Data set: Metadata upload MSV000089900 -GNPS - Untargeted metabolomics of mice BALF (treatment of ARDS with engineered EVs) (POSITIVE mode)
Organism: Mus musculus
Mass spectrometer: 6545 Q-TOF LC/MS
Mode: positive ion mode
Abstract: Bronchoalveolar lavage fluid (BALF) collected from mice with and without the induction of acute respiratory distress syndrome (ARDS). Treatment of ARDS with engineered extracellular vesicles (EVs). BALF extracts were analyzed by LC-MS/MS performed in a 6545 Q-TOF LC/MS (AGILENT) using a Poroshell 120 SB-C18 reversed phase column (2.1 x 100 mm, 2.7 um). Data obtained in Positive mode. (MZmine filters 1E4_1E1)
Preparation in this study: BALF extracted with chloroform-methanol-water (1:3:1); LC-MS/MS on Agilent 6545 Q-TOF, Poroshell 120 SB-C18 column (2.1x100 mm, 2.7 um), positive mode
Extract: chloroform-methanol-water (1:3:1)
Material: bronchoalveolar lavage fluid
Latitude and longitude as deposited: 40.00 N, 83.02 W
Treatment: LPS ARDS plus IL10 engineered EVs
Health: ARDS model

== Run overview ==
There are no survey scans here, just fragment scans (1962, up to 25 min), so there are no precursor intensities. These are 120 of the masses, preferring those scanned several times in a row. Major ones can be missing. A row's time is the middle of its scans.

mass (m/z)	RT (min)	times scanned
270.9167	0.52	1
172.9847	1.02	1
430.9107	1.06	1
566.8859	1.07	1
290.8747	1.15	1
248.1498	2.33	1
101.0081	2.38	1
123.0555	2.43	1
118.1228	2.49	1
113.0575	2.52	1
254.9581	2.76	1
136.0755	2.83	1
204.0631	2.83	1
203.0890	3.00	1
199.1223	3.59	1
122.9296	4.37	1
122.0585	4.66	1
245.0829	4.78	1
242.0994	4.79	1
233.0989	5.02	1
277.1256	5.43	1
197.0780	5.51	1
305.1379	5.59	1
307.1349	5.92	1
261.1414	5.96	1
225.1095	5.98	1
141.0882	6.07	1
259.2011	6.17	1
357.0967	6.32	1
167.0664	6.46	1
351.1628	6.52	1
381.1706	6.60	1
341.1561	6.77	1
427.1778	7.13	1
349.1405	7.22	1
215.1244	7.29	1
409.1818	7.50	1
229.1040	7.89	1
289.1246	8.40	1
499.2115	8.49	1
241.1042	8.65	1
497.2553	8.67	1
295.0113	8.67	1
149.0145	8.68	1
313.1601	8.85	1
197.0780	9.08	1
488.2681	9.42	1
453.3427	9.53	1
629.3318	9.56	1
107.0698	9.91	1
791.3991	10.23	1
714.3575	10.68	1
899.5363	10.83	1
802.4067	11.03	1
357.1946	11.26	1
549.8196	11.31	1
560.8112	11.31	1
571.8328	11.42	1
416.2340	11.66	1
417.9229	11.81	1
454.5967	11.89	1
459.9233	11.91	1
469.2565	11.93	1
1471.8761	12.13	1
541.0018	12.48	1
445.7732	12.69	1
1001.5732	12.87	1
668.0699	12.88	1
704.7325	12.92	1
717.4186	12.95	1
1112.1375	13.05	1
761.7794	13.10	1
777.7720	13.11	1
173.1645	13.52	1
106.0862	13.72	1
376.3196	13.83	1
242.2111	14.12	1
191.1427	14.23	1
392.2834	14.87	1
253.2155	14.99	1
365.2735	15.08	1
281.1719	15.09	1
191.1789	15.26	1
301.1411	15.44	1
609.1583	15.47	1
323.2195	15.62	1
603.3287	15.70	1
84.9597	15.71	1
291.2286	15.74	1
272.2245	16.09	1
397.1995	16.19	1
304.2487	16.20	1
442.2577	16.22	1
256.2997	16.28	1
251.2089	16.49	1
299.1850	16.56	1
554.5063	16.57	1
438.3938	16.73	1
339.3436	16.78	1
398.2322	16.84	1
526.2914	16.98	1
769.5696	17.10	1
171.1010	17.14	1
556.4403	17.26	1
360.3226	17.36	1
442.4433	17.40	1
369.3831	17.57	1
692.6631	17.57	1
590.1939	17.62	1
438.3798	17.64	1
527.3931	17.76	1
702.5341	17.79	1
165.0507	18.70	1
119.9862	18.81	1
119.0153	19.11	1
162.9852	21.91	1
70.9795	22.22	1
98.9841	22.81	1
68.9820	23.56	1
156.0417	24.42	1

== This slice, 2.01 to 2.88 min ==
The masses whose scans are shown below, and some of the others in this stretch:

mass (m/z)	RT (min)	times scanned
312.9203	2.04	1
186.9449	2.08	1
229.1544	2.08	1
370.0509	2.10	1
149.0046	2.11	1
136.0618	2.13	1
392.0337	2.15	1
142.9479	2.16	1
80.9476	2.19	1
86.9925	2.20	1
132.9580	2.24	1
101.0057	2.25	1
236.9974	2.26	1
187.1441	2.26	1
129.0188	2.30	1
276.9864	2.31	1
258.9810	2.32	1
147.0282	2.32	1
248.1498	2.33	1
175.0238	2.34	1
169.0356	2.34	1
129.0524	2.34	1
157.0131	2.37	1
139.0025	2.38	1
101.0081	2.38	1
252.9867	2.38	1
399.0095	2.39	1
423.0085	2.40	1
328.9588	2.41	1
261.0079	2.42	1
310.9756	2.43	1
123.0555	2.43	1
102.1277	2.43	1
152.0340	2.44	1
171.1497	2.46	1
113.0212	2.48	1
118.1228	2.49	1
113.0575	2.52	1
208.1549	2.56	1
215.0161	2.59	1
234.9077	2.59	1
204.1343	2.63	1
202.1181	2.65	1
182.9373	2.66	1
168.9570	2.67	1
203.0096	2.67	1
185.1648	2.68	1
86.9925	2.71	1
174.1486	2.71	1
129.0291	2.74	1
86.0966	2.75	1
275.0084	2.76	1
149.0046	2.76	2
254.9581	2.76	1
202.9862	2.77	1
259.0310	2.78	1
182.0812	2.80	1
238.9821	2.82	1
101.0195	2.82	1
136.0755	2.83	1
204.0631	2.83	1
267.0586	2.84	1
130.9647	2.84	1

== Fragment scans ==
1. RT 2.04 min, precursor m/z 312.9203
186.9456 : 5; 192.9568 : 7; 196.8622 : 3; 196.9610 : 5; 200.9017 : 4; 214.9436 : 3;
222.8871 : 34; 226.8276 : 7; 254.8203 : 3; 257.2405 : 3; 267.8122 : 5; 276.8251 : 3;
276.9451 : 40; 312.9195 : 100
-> Likely inorganic or metal-containing ion. This scan alone may not settle the call. Confidence 0.68.

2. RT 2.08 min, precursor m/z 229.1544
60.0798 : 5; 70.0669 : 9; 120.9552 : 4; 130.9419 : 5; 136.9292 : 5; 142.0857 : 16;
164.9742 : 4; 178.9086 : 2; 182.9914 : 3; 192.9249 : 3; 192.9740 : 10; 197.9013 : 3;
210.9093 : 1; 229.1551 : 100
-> Ion formula C11H21N2O3+; adduct and structure open. This scan alone may not settle the call.

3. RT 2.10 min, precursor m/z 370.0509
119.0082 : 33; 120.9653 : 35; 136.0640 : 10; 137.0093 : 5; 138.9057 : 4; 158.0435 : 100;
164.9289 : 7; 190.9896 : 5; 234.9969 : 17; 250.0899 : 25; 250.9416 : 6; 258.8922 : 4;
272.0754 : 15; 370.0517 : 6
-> Tentatively adenosine 5'-monophosphate, Nc1ncnc2c1ncn2C1OC(COP(=O)(O)O)C(O)C1O (C10H14N5O7P, [M+Na]+). Confidence 0.68. Likely class: Purine nucleotides.
Structure candidates for C10H14N5O7P [M+Na]+, most likely first:
adenosine 5'-monophosphate, Nc1ncnc2c1ncn2C1OC(COP(=O)(O)O)C(O)C1O (68%)
3'-AMP, Nc1ncnc2c1ncn2C1OC(CO)C(OP(=O)(O)O)C1O (3%)
not listed (29%)
Peak formulas, by exact mass:
119.0082 C2H3N2O4+
250.0899 C8H13N5NaO3+
272.0754 C10H11N5NaO3+ loss of H3PO4
370.0517 C10H14N5NaO7P+ precursor

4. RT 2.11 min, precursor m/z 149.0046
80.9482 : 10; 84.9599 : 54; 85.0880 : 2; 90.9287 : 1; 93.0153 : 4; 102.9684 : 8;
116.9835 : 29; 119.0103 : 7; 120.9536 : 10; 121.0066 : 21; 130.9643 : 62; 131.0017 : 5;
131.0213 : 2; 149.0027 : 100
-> Likely inorganic or metal-containing ion. Confidence 0.80.

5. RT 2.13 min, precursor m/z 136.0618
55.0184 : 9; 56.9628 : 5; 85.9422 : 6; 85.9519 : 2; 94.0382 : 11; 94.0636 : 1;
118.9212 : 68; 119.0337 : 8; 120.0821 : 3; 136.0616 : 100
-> Ion formula C5H6N5+; adduct and structure open.

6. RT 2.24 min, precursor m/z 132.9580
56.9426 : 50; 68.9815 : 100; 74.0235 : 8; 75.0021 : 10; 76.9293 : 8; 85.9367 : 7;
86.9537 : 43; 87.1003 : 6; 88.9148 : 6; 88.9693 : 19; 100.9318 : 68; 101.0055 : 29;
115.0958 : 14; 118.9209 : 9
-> Likely inorganic or metal-containing ion. Confidence 0.80.

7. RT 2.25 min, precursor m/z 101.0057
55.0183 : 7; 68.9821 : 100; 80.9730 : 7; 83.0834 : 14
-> Likely inorganic or metal-containing ion. This scan alone may not settle the call. Confidence 0.78.

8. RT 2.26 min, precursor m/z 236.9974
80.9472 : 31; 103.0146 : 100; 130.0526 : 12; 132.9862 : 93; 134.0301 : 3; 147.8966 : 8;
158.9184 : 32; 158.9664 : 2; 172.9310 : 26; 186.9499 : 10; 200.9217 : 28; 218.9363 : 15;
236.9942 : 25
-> Likely inorganic or metal-containing ion. This scan alone may not settle the call. Confidence 0.78.

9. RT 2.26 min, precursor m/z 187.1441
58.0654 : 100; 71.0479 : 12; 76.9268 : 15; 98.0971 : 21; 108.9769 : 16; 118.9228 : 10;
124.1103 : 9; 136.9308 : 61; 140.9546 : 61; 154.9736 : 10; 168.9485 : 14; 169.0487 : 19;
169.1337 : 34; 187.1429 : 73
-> Ion formula probably C9H19N2O2+.

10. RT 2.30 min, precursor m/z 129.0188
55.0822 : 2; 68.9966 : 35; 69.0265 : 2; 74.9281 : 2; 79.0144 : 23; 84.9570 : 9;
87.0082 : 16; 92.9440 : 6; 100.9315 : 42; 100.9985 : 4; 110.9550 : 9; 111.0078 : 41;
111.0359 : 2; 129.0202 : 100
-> Neutral losses: H2O to 111.0078, C2H2O to 87.0082, C2H4O2 to 68.9966.

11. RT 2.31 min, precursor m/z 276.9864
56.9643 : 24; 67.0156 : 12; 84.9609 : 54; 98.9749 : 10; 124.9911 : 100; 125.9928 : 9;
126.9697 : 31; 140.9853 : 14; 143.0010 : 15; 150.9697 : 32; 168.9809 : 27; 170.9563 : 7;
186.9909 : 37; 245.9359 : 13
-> Likely inorganic or metal-containing ion. Confidence 0.80.

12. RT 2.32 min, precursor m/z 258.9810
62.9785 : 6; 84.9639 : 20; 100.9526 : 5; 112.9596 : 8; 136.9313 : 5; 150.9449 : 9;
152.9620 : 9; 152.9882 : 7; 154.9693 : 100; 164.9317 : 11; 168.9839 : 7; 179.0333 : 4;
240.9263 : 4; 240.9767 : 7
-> Likely inorganic or metal-containing ion. Confidence 0.80.

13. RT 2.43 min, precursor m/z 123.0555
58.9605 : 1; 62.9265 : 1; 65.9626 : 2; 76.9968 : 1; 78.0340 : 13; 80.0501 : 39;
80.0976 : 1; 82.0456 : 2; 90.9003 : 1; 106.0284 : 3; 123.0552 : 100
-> Likely Nicotinamide, NC(=O)c1cccnc1 (C6H6N2O, [M+H]+). Confidence 0.86. Likely class: Pyridines and derivatives.
Structure candidates for C6H6N2O [M+H]+, most likely first:
Nicotinamide, NC(=O)c1cccnc1 (86%)
not listed (14%)
Peak formulas, by exact mass:
78.0340 C5H4N+ loss of CH3NO
80.0501 C5H6N+ loss of HNCO
106.0284 C6H4NO+ loss of NH3
123.0552 C6H7N2O+ precursor

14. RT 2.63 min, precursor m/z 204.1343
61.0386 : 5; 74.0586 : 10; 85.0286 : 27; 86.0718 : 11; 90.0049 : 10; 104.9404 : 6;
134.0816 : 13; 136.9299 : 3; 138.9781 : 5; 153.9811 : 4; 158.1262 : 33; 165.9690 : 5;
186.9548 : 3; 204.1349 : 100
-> Likely formula C8H17N3O3 ([M+H]+, ion C8H18N3O3+). This scan alone may not settle the call. Confidence 0.82.
Structure candidates for C8H17N3O3 [M+H]+, most likely first:
CN=C(NC)NCCCC(O)C(=O)O (in silico) (17%)
not listed (83%)
Peak formulas, by exact mass:
74.0586 C3H8NO+
85.0286 C4H5O2+
86.0718 C3H8N3+
134.0816 C5H12NO3+ loss of C3H6N2
204.1349 C8H18N3O3+ precursor

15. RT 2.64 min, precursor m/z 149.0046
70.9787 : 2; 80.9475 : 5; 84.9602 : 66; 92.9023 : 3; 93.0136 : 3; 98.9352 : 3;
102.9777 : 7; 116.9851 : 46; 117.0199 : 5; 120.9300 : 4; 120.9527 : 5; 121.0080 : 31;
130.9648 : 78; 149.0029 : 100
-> Likely inorganic or metal-containing ion. Confidence 0.80.

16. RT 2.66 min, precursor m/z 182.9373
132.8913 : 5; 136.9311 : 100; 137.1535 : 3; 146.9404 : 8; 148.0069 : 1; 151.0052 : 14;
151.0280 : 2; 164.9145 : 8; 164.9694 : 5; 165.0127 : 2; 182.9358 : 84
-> Likely inorganic or metal-containing ion. Confidence 0.80.

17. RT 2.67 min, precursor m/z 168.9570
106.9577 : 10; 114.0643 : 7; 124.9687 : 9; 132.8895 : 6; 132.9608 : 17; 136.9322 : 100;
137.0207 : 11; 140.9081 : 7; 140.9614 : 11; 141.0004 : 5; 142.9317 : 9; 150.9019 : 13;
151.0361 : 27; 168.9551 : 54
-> Likely inorganic or metal-containing ion. This scan alone may not settle the call. Confidence 0.78.

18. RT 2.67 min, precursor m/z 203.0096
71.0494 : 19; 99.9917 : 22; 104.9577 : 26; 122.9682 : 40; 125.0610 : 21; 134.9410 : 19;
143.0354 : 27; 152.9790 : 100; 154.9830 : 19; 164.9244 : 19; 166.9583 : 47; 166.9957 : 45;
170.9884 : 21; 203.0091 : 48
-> Ion formula probably C5H9NaO5P+. Another ion of the same compound would help confirm this.

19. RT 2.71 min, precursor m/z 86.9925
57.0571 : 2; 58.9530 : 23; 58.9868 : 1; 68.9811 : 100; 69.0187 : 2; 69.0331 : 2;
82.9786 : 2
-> Likely inorganic or metal-containing ion. Confidence 0.80.

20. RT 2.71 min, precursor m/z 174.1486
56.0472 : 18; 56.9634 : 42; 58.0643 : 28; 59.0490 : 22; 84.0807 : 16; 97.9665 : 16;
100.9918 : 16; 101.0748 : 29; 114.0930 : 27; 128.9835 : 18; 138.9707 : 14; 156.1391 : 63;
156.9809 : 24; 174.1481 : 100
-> Ion formula C9H20NO2+; adduct and structure open.

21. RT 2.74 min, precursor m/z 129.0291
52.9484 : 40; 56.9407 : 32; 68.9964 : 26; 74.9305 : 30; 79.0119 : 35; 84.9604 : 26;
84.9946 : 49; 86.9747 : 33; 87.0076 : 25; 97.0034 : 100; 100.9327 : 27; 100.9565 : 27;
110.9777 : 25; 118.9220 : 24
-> Likely formula C4H4N2O3 ([M+H]+, ion C4H5N2O3+). Much of the strong signal is not assigned to this ion.

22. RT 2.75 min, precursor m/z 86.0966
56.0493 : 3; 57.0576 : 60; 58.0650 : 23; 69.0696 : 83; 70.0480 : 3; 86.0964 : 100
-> Likely formula C5H11N ([M+H]+, ion C5H12N+). Confidence 0.81.
Peak formulas, by exact mass:
58.0650 C3H8N+ loss of C2H4
69.0696 C5H9+ loss of NH3
86.0964 C5H12N+ precursor

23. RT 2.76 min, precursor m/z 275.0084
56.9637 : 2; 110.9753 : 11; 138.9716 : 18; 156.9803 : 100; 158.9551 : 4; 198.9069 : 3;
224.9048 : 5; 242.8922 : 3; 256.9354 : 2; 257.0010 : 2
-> Likely inorganic or metal-containing ion. Confidence 0.80.

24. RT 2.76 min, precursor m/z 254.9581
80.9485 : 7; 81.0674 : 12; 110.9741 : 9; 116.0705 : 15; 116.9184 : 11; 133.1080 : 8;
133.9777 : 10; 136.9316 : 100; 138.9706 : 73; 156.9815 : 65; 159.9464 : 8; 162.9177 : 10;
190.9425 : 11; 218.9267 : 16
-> Likely inorganic or metal-containing ion. Confidence 0.80.

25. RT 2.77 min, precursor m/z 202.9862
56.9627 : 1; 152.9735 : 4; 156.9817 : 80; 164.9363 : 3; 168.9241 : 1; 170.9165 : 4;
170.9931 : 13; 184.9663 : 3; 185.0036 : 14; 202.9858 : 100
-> Likely inorganic or metal-containing ion. Confidence 0.80.

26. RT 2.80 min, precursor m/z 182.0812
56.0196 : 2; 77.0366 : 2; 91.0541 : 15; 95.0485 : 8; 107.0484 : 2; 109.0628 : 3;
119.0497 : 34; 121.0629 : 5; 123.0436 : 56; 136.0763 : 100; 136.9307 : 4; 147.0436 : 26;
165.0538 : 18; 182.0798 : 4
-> Tyrosine, C9H11NO3, [M+H]+, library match (level 2). SMILES c1cc(CC(N)C(=O)O)ccc1O. (Organic acids and derivatives / Carboxylic acids and derivatives).
Peak formulas, by exact mass:
91.0541 C7H7+ loss of C2H5NO3
95.0485 C6H7O+ loss of C3H5NO2
107.0484 C7H7O+ loss of C2H5NO2
119.0497 C8H7O+ loss of CH5NO2
121.0629 C8H9O+ loss of CH3NO2
123.0436 C7H7O2+ loss of C2H5NO
136.0763 C8H10NO+ loss of CH2O2
147.0436 C9H7O2+ loss of H2O + NH3
165.0538 C9H9O3+ loss of NH3
182.0798 C9H12NO3+ precursor

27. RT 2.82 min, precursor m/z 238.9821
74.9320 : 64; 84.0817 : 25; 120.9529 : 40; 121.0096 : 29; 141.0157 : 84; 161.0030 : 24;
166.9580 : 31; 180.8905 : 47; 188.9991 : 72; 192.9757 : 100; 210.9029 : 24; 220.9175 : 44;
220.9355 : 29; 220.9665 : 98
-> Neutral losses: CH2O2 to 192.9757.

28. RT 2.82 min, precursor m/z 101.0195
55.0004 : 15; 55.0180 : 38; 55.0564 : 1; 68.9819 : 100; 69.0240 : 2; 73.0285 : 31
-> No confident match or formula.

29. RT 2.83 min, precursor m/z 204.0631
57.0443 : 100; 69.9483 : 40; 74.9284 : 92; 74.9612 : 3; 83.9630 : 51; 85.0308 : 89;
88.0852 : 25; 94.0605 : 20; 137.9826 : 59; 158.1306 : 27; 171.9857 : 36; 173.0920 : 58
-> Elutes with scan 26, and together they fit one molecule, C9H11NO3, as [M+H]+ there and [M+Na]+ here. The ion is then C9H11NNaO3+.

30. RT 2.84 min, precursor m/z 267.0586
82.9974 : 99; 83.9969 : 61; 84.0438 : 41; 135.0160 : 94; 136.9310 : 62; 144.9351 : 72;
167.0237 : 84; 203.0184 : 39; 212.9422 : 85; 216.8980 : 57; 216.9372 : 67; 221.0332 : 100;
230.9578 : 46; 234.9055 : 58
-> Neutral losses: C5H8O4 to 135.0160.

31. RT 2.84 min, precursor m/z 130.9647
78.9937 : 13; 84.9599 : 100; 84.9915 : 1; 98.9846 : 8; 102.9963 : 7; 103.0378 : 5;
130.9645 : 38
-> Neutral losses: CH2O2 to 84.9599.

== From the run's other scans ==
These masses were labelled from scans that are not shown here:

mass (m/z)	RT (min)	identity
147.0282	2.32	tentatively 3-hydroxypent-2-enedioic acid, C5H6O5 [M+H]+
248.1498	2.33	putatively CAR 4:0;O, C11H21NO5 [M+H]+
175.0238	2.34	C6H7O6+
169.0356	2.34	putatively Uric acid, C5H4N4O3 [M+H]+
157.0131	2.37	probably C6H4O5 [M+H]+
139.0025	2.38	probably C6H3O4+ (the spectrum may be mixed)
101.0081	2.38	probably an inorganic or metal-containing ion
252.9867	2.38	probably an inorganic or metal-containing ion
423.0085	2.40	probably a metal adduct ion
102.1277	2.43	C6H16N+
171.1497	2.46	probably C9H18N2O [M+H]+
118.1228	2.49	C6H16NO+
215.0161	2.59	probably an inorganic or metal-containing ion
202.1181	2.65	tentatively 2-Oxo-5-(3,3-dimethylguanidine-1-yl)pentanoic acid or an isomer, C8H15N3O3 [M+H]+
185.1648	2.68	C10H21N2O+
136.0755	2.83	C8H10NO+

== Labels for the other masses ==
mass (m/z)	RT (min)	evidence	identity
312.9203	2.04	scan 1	probably an inorganic or metal-containing ion
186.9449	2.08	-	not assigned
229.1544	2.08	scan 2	probably C11H21N2O3+
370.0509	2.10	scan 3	tentatively adenosine 5'-monophosphate, C10H14N5O7P [M+Na]+
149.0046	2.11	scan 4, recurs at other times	probably an inorganic or metal-containing ion (perhaps background, or a peak's tail)
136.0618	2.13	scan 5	probably C5H6N5+
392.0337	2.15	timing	probably [M+2Na-H]+ of the molecule that gives 370.0509 (tentatively adenosine 5'-monophosphate)
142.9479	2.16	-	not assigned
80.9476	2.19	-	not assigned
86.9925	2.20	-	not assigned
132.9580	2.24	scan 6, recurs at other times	probably an inorganic or metal-containing ion (perhaps background, or a peak's tail)
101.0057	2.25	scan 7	probably an inorganic or metal-containing ion
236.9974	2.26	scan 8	probably an inorganic or metal-containing ion
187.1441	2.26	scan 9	tentatively C9H19N2O2+
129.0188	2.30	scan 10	not assigned
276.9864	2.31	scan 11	probably an inorganic or metal-containing ion
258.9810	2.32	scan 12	probably an inorganic or metal-containing ion
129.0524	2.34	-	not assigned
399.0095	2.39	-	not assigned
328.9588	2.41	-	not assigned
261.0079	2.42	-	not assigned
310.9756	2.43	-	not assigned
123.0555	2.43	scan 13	likely Nicotinamide, C6H6N2O [M+H]+
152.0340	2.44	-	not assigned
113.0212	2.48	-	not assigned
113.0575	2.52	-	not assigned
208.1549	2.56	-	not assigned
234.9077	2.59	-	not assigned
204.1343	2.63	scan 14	probably C8H17N3O3 [M+H]+
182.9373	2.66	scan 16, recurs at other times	probably an inorganic or metal-containing ion (perhaps background, or a peak's tail)
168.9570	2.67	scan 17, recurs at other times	probably an inorganic or metal-containing ion (perhaps background, or a peak's tail)
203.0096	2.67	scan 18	tentatively C5H9NaO5P+
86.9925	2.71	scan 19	probably an inorganic or metal-containing ion
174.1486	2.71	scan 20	probably C9H20NO2+
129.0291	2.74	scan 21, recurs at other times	probably C4H4N2O3 [M+H]+ (the spectrum may be mixed) (perhaps background, or a peak's tail)
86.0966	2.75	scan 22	probably C5H11N [M+H]+
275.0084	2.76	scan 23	probably an inorganic or metal-containing ion
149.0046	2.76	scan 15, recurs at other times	probably an inorganic or metal-containing ion (perhaps background, or a peak's tail)
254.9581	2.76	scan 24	probably an inorganic or metal-containing ion
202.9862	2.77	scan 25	probably an inorganic or metal-containing ion
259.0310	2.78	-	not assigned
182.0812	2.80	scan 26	putatively Tyrosine, C9H11NO3 [M+H]+
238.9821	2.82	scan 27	not assigned
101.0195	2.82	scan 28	not assigned
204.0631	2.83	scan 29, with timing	probably [M+Na]+ of the molecule that gives 182.0812 (putatively Tyrosine)
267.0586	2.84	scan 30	not assigned
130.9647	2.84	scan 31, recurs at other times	not assigned (perhaps background, or a peak's tail)

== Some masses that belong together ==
- At 2.10 min, 2 masses probably come from one molecule, tentatively adenosine 5'-monophosphate (C10H14N5O7P): 370.0509 [M+Na]+ and 392.0337 [M+2Na-H]+.
- At 2.80 min, 2 masses probably come from one molecule, putatively Tyrosine (C9H11NO3): 182.0812 [M+H]+ and 204.0631 [M+Na]+.